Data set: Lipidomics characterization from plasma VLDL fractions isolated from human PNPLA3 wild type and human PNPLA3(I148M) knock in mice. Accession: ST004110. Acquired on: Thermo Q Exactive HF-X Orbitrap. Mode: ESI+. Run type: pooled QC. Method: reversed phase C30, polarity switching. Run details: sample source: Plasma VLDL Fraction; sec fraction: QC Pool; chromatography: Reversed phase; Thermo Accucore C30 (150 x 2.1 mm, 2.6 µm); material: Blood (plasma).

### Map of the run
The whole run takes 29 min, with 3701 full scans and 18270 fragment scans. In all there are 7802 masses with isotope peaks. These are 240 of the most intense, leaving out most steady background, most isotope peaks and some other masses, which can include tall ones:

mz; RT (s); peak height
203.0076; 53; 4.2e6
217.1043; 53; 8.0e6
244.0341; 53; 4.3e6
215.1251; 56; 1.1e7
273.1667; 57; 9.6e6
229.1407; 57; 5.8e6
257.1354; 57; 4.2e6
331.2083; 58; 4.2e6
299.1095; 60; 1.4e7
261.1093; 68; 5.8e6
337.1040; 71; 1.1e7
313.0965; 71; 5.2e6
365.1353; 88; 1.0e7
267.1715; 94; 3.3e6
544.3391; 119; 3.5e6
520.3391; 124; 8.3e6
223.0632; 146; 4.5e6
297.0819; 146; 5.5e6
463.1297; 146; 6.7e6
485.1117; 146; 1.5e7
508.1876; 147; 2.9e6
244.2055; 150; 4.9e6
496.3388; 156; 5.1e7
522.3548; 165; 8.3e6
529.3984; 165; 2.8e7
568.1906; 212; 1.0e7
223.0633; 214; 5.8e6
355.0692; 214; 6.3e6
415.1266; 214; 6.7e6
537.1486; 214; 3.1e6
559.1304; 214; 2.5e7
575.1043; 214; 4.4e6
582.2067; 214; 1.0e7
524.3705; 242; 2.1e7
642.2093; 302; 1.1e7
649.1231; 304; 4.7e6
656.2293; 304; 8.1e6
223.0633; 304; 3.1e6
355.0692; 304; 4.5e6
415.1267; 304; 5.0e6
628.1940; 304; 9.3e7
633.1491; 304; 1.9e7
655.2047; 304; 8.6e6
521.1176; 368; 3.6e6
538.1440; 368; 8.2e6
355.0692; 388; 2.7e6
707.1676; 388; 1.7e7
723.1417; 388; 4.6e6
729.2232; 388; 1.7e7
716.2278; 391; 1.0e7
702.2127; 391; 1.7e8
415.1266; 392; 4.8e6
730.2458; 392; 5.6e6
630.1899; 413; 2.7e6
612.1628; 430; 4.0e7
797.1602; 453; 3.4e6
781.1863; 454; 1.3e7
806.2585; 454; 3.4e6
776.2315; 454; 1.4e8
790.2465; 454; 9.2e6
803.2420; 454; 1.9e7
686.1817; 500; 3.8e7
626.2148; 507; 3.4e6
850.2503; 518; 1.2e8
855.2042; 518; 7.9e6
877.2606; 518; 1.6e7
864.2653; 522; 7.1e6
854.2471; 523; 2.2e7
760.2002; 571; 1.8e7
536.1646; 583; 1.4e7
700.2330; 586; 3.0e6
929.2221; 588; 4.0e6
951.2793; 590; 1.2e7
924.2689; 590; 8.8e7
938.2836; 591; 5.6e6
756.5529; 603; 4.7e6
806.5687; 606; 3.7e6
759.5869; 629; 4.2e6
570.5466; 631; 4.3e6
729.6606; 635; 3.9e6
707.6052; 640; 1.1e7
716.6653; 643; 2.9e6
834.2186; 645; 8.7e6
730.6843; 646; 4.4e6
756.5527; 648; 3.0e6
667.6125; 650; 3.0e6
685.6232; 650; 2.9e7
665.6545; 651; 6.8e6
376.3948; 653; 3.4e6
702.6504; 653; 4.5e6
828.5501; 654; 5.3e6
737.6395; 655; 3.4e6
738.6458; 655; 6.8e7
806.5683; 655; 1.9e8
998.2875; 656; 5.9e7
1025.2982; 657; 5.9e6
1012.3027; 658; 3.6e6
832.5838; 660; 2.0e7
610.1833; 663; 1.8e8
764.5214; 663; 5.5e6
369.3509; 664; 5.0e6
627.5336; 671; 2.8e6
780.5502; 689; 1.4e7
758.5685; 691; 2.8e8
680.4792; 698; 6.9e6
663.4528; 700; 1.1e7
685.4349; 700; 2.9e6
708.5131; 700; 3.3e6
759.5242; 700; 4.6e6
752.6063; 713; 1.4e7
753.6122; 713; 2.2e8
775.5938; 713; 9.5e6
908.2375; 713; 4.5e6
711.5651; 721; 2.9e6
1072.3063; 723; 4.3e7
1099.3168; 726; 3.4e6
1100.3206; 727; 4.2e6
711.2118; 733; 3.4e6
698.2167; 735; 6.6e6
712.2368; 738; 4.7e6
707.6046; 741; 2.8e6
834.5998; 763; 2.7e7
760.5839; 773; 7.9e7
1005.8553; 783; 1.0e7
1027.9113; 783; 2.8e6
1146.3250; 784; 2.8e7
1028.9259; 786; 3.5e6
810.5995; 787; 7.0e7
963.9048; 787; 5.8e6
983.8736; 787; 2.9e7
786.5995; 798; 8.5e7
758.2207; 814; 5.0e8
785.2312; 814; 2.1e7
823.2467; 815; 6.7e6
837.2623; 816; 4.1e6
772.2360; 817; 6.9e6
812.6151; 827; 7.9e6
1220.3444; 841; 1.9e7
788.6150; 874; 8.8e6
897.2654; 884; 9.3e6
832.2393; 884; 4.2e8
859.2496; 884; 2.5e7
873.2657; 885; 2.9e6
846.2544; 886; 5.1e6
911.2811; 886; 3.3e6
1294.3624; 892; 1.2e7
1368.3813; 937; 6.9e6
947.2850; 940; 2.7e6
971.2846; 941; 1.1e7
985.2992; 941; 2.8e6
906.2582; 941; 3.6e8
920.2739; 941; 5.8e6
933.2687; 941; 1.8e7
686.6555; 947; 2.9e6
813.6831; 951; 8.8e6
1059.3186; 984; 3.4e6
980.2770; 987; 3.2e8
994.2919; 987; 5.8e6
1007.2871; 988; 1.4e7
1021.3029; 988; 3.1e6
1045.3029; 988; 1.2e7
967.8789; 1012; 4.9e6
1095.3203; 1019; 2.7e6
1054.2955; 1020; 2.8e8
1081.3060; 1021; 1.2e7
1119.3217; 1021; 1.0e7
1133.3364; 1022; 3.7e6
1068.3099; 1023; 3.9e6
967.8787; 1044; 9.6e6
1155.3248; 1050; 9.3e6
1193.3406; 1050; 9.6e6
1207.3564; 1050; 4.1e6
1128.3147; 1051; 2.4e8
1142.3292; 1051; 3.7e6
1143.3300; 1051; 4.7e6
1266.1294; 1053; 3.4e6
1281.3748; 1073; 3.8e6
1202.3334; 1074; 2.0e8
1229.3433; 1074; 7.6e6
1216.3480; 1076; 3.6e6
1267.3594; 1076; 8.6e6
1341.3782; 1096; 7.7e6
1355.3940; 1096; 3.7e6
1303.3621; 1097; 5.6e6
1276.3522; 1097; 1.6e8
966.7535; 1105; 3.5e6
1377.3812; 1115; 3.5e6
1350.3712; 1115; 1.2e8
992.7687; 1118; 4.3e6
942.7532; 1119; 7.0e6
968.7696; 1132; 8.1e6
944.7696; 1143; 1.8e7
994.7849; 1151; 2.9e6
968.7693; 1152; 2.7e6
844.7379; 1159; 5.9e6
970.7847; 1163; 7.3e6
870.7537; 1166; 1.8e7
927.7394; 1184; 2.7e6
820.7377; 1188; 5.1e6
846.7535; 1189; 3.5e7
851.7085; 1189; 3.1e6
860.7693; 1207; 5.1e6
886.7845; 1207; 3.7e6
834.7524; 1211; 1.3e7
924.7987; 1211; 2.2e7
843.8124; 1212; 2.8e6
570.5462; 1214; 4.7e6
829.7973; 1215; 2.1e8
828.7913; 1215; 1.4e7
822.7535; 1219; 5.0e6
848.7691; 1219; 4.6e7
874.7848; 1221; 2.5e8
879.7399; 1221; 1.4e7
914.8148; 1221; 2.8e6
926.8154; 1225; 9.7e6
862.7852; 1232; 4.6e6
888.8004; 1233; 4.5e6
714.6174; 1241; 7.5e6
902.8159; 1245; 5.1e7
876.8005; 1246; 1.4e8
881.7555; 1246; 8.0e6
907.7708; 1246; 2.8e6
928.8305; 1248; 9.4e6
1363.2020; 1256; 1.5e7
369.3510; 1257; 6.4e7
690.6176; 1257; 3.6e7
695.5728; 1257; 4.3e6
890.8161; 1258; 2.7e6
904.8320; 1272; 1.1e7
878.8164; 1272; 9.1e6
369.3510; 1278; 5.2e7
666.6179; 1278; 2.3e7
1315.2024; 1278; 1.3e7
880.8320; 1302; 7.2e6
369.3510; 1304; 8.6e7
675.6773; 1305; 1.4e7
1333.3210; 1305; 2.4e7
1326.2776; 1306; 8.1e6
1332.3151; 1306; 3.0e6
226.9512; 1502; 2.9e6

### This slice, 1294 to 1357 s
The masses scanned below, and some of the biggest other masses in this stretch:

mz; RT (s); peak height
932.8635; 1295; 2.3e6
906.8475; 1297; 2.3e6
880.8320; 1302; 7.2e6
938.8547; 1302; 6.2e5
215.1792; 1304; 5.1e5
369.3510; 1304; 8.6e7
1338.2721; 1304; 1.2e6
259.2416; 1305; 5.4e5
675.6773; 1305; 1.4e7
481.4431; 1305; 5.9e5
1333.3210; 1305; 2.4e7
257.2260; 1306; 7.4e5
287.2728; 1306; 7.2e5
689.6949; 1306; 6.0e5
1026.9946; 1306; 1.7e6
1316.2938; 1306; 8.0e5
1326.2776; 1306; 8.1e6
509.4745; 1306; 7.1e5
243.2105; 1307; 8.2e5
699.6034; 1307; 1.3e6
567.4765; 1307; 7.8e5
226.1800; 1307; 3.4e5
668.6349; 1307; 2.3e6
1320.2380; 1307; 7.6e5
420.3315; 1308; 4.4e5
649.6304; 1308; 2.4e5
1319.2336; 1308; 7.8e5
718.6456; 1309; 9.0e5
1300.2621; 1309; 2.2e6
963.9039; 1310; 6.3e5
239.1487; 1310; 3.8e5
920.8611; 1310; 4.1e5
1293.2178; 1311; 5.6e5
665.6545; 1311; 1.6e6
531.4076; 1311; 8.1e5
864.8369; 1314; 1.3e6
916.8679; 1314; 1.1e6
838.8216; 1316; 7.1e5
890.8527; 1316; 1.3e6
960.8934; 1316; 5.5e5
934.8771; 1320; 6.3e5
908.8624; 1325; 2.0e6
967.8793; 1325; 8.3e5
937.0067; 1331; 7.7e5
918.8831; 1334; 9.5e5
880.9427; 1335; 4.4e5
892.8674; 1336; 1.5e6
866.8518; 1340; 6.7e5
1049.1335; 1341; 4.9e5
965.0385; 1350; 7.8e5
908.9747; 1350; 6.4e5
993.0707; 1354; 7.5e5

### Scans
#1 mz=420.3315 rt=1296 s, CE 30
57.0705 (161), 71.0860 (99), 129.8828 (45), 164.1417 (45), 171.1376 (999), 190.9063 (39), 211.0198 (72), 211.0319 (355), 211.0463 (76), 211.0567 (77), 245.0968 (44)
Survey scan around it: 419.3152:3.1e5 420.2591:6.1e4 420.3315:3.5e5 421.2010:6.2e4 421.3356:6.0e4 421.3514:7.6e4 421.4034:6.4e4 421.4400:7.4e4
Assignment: Likely Triethylene glycol bis(2-ethylhexanoate), CCCCC(CC)C(=O)OCCOCCOCCOC(=O)C(CC)CCCC or a close isomer (C22H42O6, [M+NH4]+).
Annotated peaks: 57.0705 = C4H9+; 71.0860 = C5H11+; 171.1376 = C10H19O2+
Possible structures for C22H42O6 [M+NH4]+ (probability): Triethylene glycol bis(2-ethylhexanoate), CCCCC(CC)C(=O)OCCOCCOCCOC(=O)C(CC)CCCC: 25%; 2-[2-(2-octanoyloxyethoxy)ethoxy]ethyl octanoate, CCCCCCCC(=O)OCCOCCOCCOC(=O)CCCCCCC: 3%; CCCC(CCC)C(=O)OCCOCCOCCOC(=O)C(CCC)CCC (in silico): 3%; something else: 69%

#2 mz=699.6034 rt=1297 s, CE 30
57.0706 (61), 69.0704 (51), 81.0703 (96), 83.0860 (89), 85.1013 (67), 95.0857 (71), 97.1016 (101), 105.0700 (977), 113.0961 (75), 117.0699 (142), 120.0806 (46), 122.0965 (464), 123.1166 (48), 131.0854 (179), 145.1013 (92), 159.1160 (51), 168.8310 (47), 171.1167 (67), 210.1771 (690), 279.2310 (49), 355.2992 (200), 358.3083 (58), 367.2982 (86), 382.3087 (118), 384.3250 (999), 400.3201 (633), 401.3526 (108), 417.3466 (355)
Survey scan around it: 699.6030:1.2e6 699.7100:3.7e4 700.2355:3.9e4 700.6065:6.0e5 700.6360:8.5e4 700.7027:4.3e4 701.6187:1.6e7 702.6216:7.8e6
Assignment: Ion formula probably C44H79N2O4+.
Annotated peaks: 57.0706 = C4H9+; 69.0704 = C5H9+; 81.0703 = C6H9+; 83.0860 = C6H11+; 85.1013 = C6H13+; 95.0857 = C7H11+; 97.1016 = C7H13+; 105.0700 = C8H9+; 113.0961 = C7H13O+; 117.0699 = C9H9+; 120.0806 = C8H10N+; 122.0965 = C8H12N+; 123.1166 = C9H15+; 131.0854 = C10H11+; 145.1013 = C11H13+; 159.1160 = C12H15+; 171.1167 = C13H15+; 355.2992 = C25H39O+; 401.3526 = C26H45N2O+
Possible structures for C44H78N2O4 [M+H]+ (probability): CCCCCCC(O)CC=CCCCCCCCC(=O)NCc1cccc(CNC(=O)CCCCCCCCCCC(O)CCCCCC)c1 (in silico): 15%; something else: 85%

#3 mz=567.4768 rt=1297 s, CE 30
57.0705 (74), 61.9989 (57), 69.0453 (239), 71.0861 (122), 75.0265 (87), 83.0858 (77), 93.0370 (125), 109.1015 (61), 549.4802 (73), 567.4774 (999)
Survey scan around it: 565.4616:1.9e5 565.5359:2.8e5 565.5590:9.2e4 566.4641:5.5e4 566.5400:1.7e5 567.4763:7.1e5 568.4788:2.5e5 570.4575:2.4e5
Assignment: Small ions: 109.1015 C8H13+, 83.0858 C6H11+, 71.0861 C5H11+, 69.0453 C3H5N2+.

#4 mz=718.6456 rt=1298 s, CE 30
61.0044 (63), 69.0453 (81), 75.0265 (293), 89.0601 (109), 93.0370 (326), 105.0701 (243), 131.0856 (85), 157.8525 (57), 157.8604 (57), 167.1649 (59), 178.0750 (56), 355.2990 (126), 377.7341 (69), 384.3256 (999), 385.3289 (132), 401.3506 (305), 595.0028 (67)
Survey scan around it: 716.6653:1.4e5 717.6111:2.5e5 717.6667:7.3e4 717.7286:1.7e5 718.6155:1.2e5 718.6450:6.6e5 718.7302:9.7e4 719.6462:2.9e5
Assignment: Small ions: 131.0856 C10H11+, 105.0701 C8H9+, 89.0601 C4H9O2+, 69.0453 C3H5N2+.

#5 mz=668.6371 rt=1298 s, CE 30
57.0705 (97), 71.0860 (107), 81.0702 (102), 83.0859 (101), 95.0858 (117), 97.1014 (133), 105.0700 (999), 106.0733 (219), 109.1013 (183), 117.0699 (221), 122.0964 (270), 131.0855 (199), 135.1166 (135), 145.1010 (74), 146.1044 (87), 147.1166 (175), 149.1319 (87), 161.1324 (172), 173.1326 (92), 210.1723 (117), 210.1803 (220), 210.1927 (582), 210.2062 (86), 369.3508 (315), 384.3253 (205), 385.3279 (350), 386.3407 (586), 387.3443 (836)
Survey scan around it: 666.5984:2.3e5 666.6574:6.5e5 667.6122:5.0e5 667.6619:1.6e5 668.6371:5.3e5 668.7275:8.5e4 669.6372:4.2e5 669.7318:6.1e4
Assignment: Small ions: 173.1326 C13H17+, 161.1324 C12H17+, 147.1166 C11H15+, 145.1010 C11H13+, 135.1166 C10H15+, 131.0855 C10H11+, 122.0964 C8H12N+, 117.0699 C9H9+, 109.1013 C8H13+, 105.0700 C8H9+, 97.1014 C7H13+, 95.0858 C7H11+, 83.0859 C6H11+, 81.0702 C6H9+, 71.0860 C5H11+.

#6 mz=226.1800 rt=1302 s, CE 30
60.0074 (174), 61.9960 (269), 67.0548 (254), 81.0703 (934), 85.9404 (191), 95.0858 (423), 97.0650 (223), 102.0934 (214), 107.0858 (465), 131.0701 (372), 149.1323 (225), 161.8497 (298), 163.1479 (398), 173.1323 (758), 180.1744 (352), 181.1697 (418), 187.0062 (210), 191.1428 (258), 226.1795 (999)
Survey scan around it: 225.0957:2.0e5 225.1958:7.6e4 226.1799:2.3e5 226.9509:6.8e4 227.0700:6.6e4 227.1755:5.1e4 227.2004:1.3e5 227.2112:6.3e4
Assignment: Ion formula C13H24NO2+; adduct and structure open.
Annotated peaks: 60.0074 = CH2NO2+ loss of C12H22; 67.0548 = C5H7+ loss of C8H17NO2; 81.0703 = C6H9+ loss of C7H15NO2; 95.0858 = C7H11+ loss of C6H13NO2; 97.0650 = C6H9O+ loss of C7H15NO; 107.0858 = C8H11+ loss of C5H13NO2; 149.1323 = C11H17+ loss of C2H7NO2; 163.1479 = C12H19+ loss of CH5NO2; 173.1323 = C13H17+ loss of 2 H2O + NH3; 180.1744 = C12H22N+ loss of CH2O2; 191.1428 = C13H19O+ loss of H2O + NH3; 226.1795 = precursor

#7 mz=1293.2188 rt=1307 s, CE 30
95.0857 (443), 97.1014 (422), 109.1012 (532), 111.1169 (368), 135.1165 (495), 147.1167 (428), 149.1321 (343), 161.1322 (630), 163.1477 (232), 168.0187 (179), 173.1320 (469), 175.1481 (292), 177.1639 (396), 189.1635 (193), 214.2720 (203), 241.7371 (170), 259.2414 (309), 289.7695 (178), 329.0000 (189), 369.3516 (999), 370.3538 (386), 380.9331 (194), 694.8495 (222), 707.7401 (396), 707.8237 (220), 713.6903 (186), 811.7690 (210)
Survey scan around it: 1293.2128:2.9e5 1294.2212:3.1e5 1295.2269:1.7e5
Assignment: Small ions: 161.1322 C12H17+, 147.1167 C11H15+, 135.1165 C10H15+, 111.1169 C8H15+, 109.1012 C8H13+, 97.1014 C7H13+, 95.0857 C7H11+.

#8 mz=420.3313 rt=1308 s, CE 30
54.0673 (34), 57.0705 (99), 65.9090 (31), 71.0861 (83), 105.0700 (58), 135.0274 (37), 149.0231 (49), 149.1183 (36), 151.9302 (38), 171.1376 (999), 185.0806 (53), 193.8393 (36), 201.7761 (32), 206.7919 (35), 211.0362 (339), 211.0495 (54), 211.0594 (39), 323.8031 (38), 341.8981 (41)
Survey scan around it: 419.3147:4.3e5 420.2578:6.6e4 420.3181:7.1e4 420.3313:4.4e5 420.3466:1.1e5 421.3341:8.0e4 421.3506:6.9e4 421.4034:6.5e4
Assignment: Likely Triethylene glycol bis(2-ethylhexanoate), CCCCC(CC)C(=O)OCCOCCOCCOC(=O)C(CC)CCCC or a close isomer (C22H42O6, [M+NH4]+).
Annotated peaks: 57.0705 = C4H9+; 71.0861 = C5H11+; 105.0700 = C8H9+; 171.1376 = C10H19O2+; 185.0806 = C9H13O4+
Possible structures for C22H42O6 [M+NH4]+ (probability): Triethylene glycol bis(2-ethylhexanoate), CCCCC(CC)C(=O)OCCOCCOCCOC(=O)C(CC)CCCC: 24%; 2-[2-(2-octanoyloxyethoxy)ethoxy]ethyl octanoate, CCCCCCCC(=O)OCCOCCOCCOC(=O)CCCCCCC: 3%; CCCC(CCC)C(=O)OCCOCCOCCOC(=O)C(CCC)CCC (in silico): 3%; something else: 70%

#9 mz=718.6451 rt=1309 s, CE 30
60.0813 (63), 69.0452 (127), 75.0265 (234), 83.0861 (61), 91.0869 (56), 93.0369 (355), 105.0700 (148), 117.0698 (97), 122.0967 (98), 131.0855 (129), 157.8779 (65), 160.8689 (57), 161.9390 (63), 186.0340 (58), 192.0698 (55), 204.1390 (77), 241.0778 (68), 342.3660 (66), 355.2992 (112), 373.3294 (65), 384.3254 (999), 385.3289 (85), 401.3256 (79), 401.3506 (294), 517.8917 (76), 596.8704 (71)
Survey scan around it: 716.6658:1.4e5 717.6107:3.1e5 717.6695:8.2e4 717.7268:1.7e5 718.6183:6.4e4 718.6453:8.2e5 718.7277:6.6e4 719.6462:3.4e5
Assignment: Small ions: 131.0855 C10H11+, 122.0967 C8H12N+, 117.0698 C9H9+, 105.0700 C8H9+, 91.0869 C3H11N2O+, 83.0861 C6H11+, 69.0452 C3H5N2+, 60.0813 C3H10N+.

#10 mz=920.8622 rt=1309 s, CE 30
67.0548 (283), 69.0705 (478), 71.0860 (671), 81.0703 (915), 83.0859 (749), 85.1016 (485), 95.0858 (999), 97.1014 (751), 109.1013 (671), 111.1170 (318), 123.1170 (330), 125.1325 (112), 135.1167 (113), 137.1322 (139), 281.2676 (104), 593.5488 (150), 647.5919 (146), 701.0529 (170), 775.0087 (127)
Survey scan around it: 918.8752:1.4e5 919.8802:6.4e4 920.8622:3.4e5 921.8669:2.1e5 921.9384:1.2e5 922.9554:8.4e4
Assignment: Ion formula probably C58H114NO6+.
Annotated peaks: 67.0548 = C5H7+; 69.0705 = C5H9+; 71.0860 = C5H11+; 81.0703 = C6H9+; 83.0859 = C6H11+; 85.1016 = C6H13+; 95.0858 = C7H11+; 97.1014 = C7H13+; 109.1013 = C8H13+; 111.1170 = C8H15+; 123.1170 = C9H15+; 125.1325 = C9H17+; 135.1167 = C10H15+; 137.1322 = C10H17+

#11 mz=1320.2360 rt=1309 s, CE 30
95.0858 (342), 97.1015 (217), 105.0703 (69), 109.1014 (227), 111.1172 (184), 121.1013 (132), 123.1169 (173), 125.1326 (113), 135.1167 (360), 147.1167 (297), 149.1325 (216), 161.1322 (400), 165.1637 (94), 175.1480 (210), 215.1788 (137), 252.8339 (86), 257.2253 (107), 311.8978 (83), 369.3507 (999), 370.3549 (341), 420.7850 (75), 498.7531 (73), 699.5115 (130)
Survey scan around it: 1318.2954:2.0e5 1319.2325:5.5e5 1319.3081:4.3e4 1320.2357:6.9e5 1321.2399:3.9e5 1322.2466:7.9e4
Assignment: Small ions: 165.1637 C12H21+, 161.1322 C12H17+, 149.1325 C11H17+, 147.1167 C11H15+, 135.1167 C10H15+, 125.1326 C9H17+, 123.1169 C9H15+, 121.1013 C9H13+, 111.1172 C8H15+, 109.1014 C8H13+, 105.0703 C8H9+, 97.1015 C7H13+, 95.0858 C7H11+.

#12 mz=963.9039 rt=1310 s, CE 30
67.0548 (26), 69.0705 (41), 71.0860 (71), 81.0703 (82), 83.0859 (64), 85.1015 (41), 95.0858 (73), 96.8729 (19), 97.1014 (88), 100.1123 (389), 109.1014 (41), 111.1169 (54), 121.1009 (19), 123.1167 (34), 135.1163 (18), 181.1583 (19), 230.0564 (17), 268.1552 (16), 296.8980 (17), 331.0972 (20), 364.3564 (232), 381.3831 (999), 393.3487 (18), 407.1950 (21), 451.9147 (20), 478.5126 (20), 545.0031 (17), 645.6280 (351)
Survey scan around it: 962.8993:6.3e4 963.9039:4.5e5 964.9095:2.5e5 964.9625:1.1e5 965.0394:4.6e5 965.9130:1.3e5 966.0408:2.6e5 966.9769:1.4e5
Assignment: Small ions: 111.1169 C8H15+, 100.1123 C6H14N+, 97.1014 C7H13+, 95.0858 C7H11+, 83.0859 C6H11+, 81.0703 C6H9+, 71.0860 C5H11+.

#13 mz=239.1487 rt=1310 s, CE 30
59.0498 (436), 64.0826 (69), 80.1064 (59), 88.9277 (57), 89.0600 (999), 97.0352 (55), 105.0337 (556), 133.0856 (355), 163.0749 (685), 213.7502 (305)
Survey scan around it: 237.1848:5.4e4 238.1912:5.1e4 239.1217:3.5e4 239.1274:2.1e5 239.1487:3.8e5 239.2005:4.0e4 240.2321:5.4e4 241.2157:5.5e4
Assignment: [M+H]+ of C10H22O6; a weak lead is pentaethylene glycol, OCCOCCOCCOCCOCCO or something close to it.
Annotated peaks: 59.0498 = C3H7O+ loss of C7H16O5; 89.0600 = C4H9O2+ loss of C6H14O4; 105.0337 = C7H5O+; 133.0856 = C6H13O3+ loss of C4H10O3
Possible structures for C10H22O6 [M+H]+ (probability): pentaethylene glycol, OCCOCCOCCOCCOCCO: 26%; something else: 74%

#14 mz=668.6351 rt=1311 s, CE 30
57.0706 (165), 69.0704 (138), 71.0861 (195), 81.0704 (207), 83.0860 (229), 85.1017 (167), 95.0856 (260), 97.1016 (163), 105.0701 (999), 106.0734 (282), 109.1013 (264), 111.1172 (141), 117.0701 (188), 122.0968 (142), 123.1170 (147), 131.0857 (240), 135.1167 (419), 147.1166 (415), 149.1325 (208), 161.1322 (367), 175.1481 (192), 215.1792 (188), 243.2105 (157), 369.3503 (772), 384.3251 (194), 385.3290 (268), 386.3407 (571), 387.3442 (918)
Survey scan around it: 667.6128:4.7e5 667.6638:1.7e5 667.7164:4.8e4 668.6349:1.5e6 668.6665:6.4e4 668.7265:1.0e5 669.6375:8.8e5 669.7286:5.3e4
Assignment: Lipid: CE 18:1 (C45H78O2, [M+NH4]+).
Annotated peaks: 57.0706 = C4H9+; 69.0704 = C5H9+; 71.0861 = C5H11+; 81.0704 = C6H9+; 83.0860 = C6H11+; 85.1017 = C6H13+; 95.0856 = C7H11+; 97.1016 = C7H13+; 105.0701 = C8H9+; 109.1013 = C8H13+; 111.1172 = C8H15+; 117.0701 = C9H9+; 122.0968 = C8H12N+; 123.1170 = C9H15+; 131.0857 = C10H11+; 135.1167 = C10H15+; 147.1166 = C11H15+; 149.1325 = C11H17+; 161.1322 = C12H17+; 175.1481 = C13H19+; 215.1792 = C16H23+; 243.2105 = C18H27+

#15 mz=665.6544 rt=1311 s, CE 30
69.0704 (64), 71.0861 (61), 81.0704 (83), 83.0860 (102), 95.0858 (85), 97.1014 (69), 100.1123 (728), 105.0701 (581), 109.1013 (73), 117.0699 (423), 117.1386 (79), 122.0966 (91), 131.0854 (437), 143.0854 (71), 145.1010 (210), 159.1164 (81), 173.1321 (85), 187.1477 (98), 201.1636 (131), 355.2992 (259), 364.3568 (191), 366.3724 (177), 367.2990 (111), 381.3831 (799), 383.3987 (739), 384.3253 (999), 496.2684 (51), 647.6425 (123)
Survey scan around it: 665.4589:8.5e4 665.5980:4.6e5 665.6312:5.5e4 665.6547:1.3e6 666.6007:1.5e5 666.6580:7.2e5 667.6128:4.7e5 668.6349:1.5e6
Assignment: C42H85N2O3+; most likely C42H84N2O3 as [M+H]+. No structure assigned.
Annotated peaks: 69.0704 = C5H9+; 71.0861 = C5H11+; 81.0704 = C6H9+; 83.0860 = C6H11+; 95.0858 = C7H11+; 97.1014 = C7H13+; 100.1123 = C6H14N+; 105.0701 = C8H9+; 109.1013 = C8H13+; 117.0699 = C9H9+; 117.1386 = C6H17N2+; 122.0966 = C8H12N+; 131.0854 = C10H11+; 143.0854 = C11H11+; 145.1010 = C11H13+; 159.1164 = C12H15+; 173.1321 = C13H17+; 187.1477 = C14H19+; 201.1636 = C15H21+; 355.2992 = C25H39O+; 364.3568 = C24H46NO+; 366.3724 = C24H48NO+
Possible structures for C42H84N2O3 [M+H]+ (probability): CCCCCCCCCCCCCCCCCC(=O)NCCCCCCNC(=O)CCCCCCCCCCC(O)CCCCCC (in silico): 11%; something else: 89%

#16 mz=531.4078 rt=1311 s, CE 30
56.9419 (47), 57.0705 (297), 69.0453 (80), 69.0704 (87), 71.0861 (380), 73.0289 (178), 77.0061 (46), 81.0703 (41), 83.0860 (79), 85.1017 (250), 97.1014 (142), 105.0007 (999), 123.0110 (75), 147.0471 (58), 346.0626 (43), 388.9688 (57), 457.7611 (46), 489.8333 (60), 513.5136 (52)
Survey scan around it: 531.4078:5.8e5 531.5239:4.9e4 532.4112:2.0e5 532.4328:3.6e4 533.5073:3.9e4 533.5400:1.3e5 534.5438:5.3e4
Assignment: Likely CCCCCCCCCCCCOC(=O)CCSCCC(=O)OCCCCCCC(O)CCCCC or a close isomer (C30H58O5S, [M+H]+). Likely class: Carboxylic acids and derivatives.
Annotated peaks: 57.0705 = C4H9+; 69.0704 = C5H9+; 71.0861 = C5H11+; 73.0289 = C3H5O2+; 77.0061 = C2H5OS+; 81.0703 = C6H9+; 83.0860 = C6H11+; 85.1017 = C6H13+; 97.1014 = C7H13+; 105.0007 = C3H5O2S+; 123.0110 = C3H7O3S+; 147.0471 = C6H11O2S+

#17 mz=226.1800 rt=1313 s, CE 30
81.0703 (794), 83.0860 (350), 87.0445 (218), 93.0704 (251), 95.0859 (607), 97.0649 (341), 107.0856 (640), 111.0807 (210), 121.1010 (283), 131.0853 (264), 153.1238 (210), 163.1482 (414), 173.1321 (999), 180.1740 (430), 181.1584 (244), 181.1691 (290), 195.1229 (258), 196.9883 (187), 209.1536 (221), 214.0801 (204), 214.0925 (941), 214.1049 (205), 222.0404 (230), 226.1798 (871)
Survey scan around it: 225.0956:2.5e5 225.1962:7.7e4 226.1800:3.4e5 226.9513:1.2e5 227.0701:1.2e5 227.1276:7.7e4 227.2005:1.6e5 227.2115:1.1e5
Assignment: Ion formula C13H24NO2+; adduct and structure open.
Annotated peaks: 81.0703 = C6H9+ loss of C7H15NO2; 83.0860 = C6H11+ loss of C7H13NO2; 87.0445 = C4H7O2+ loss of C9H17N; 93.0704 = C7H9+ loss of C6H15NO2; 95.0859 = C7H11+ loss of C6H13NO2; 97.0649 = C6H9O+ loss of C7H15NO; 107.0856 = C8H11+ loss of C5H13NO2; 111.0807 = C7H11O+ loss of C6H13NO; 121.1010 = C9H13+ loss of C4H11NO2; 131.0853 = C10H11+; 163.1482 = C12H19+ loss of CH5NO2; 173.1321 = C13H17+ loss of 2 H2O + NH3; 180.1740 = C12H22N+ loss of CH2O2; 181.1584 = C12H21O+ loss of CH3NO; 209.1536 = C13H21O2+ loss of NH3; 226.1798 = precursor

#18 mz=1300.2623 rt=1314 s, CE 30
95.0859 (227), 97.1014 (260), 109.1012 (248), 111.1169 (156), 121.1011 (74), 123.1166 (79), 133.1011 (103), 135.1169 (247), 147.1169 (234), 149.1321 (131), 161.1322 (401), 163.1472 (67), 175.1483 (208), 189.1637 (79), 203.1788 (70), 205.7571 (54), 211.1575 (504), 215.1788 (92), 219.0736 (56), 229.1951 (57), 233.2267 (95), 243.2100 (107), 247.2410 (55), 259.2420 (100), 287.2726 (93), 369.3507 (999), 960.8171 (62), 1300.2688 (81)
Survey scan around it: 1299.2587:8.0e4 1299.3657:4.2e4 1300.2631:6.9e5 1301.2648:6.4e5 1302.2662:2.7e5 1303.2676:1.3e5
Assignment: Small ions: 161.1322 C12H17+, 147.1169 C11H15+, 135.1169 C10H15+, 133.1011 C10H13+, 123.1166 C9H15+, 121.1011 C9H13+, 111.1169 C8H15+, 109.1012 C8H13+, 97.1014 C7H13+, 95.0859 C7H11+.

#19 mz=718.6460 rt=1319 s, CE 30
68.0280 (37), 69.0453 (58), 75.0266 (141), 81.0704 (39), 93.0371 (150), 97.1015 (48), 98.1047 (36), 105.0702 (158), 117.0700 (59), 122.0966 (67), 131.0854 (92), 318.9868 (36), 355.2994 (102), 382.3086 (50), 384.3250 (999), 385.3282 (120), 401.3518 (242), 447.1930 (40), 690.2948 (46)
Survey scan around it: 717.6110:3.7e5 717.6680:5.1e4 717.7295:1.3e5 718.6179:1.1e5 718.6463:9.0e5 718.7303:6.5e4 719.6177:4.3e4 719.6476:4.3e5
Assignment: Small ions: 131.0854 C10H11+, 122.0966 C8H12N+, 117.0700 C9H9+, 105.0702 C8H9+.

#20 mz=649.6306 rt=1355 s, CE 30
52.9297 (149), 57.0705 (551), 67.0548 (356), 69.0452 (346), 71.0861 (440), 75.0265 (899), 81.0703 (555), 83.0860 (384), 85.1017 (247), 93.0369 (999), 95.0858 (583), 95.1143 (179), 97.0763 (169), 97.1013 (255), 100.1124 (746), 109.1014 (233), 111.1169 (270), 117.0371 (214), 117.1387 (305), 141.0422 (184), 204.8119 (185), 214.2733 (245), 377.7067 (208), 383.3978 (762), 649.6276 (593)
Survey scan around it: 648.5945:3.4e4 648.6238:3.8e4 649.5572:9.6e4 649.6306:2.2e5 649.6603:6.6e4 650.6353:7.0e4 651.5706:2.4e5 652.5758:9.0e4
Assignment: Small ions: 117.1387 C6H17N2+, 111.1169 C8H15+, 109.1014 C8H13+, 100.1124 C6H14N+, 97.1013 C7H13+, 97.0763 C5H9N2+, 95.0858 C7H11+, 85.1017 C6H13+, 83.0860 C6H11+, 81.0703 C6H9+, 71.0861 C5H11+, 69.0452 C3H5N2+, 67.0548 C5H7+.

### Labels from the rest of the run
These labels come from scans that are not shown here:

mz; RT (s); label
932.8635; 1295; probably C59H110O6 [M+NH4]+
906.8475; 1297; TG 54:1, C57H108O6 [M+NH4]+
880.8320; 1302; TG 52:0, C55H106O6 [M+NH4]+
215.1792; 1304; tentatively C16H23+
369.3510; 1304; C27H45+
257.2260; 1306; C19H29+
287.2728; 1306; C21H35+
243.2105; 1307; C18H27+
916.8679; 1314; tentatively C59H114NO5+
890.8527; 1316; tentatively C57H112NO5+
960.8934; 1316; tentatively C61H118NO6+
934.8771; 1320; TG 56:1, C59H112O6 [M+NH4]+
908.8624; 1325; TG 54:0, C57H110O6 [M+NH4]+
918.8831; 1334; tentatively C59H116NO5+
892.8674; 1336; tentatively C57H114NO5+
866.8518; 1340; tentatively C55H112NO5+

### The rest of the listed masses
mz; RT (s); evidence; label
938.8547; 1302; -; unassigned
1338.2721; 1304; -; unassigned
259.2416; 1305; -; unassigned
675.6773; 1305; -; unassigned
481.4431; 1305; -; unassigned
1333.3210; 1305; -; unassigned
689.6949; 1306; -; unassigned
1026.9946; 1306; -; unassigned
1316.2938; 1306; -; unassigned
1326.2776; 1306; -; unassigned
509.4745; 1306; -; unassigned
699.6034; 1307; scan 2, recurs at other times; tentatively C44H79N2O4+ (perhaps background, or a peak's tail)
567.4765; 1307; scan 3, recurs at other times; unassigned (perhaps background, or a peak's tail)
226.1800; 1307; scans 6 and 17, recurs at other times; C13H24NO2+ (perhaps background, or a peak's tail)
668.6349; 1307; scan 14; CE 18:1, C45H78O2 [M+NH4]+
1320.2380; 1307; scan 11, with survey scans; probably an isotope peak of 1319.2336
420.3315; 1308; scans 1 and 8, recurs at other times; likely Triethylene glycol bis(2-ethylhexanoate) or an isomer, C22H42O6 [M+NH4]+, usually a lab contaminant (perhaps background, or a peak's tail)
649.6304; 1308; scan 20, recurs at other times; unassigned (perhaps background, or a peak's tail)
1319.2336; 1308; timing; probably [2M+NH4]+ of the molecule that gives 668.6349 (CE 18:1)
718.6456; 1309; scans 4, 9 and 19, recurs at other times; unassigned (perhaps background, or a peak's tail)
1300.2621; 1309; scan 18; unassigned
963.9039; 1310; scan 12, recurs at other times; unassigned (perhaps background, or a peak's tail)
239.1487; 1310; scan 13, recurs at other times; tentatively pentaethylene glycol or an isomer, C10H22O6 [M+H]+, usually a lab contaminant (perhaps background, or a peak's tail)
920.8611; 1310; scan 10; tentatively C58H114NO6+
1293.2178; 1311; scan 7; unassigned
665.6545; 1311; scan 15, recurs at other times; probably C42H84N2O3 [M+H]+ (perhaps background, or a peak's tail)
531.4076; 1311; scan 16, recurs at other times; likely CCCCCCCCCCCCOC(=O)CCSCCC(=O)OCCCCCCC(O)CCCCC or an isomer, C30H58O5S [M+H]+, usually a lab contaminant (perhaps background, or a peak's tail)
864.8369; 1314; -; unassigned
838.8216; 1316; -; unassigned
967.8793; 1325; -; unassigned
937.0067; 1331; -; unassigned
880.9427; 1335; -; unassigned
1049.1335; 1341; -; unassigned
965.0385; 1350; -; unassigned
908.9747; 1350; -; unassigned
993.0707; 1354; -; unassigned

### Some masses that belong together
- At 1307 s, 2 masses probably come from one molecule, CE 18:1 (C45H78O2): 668.6349 [M+NH4]+ and 1319.2336 [2M+NH4]+.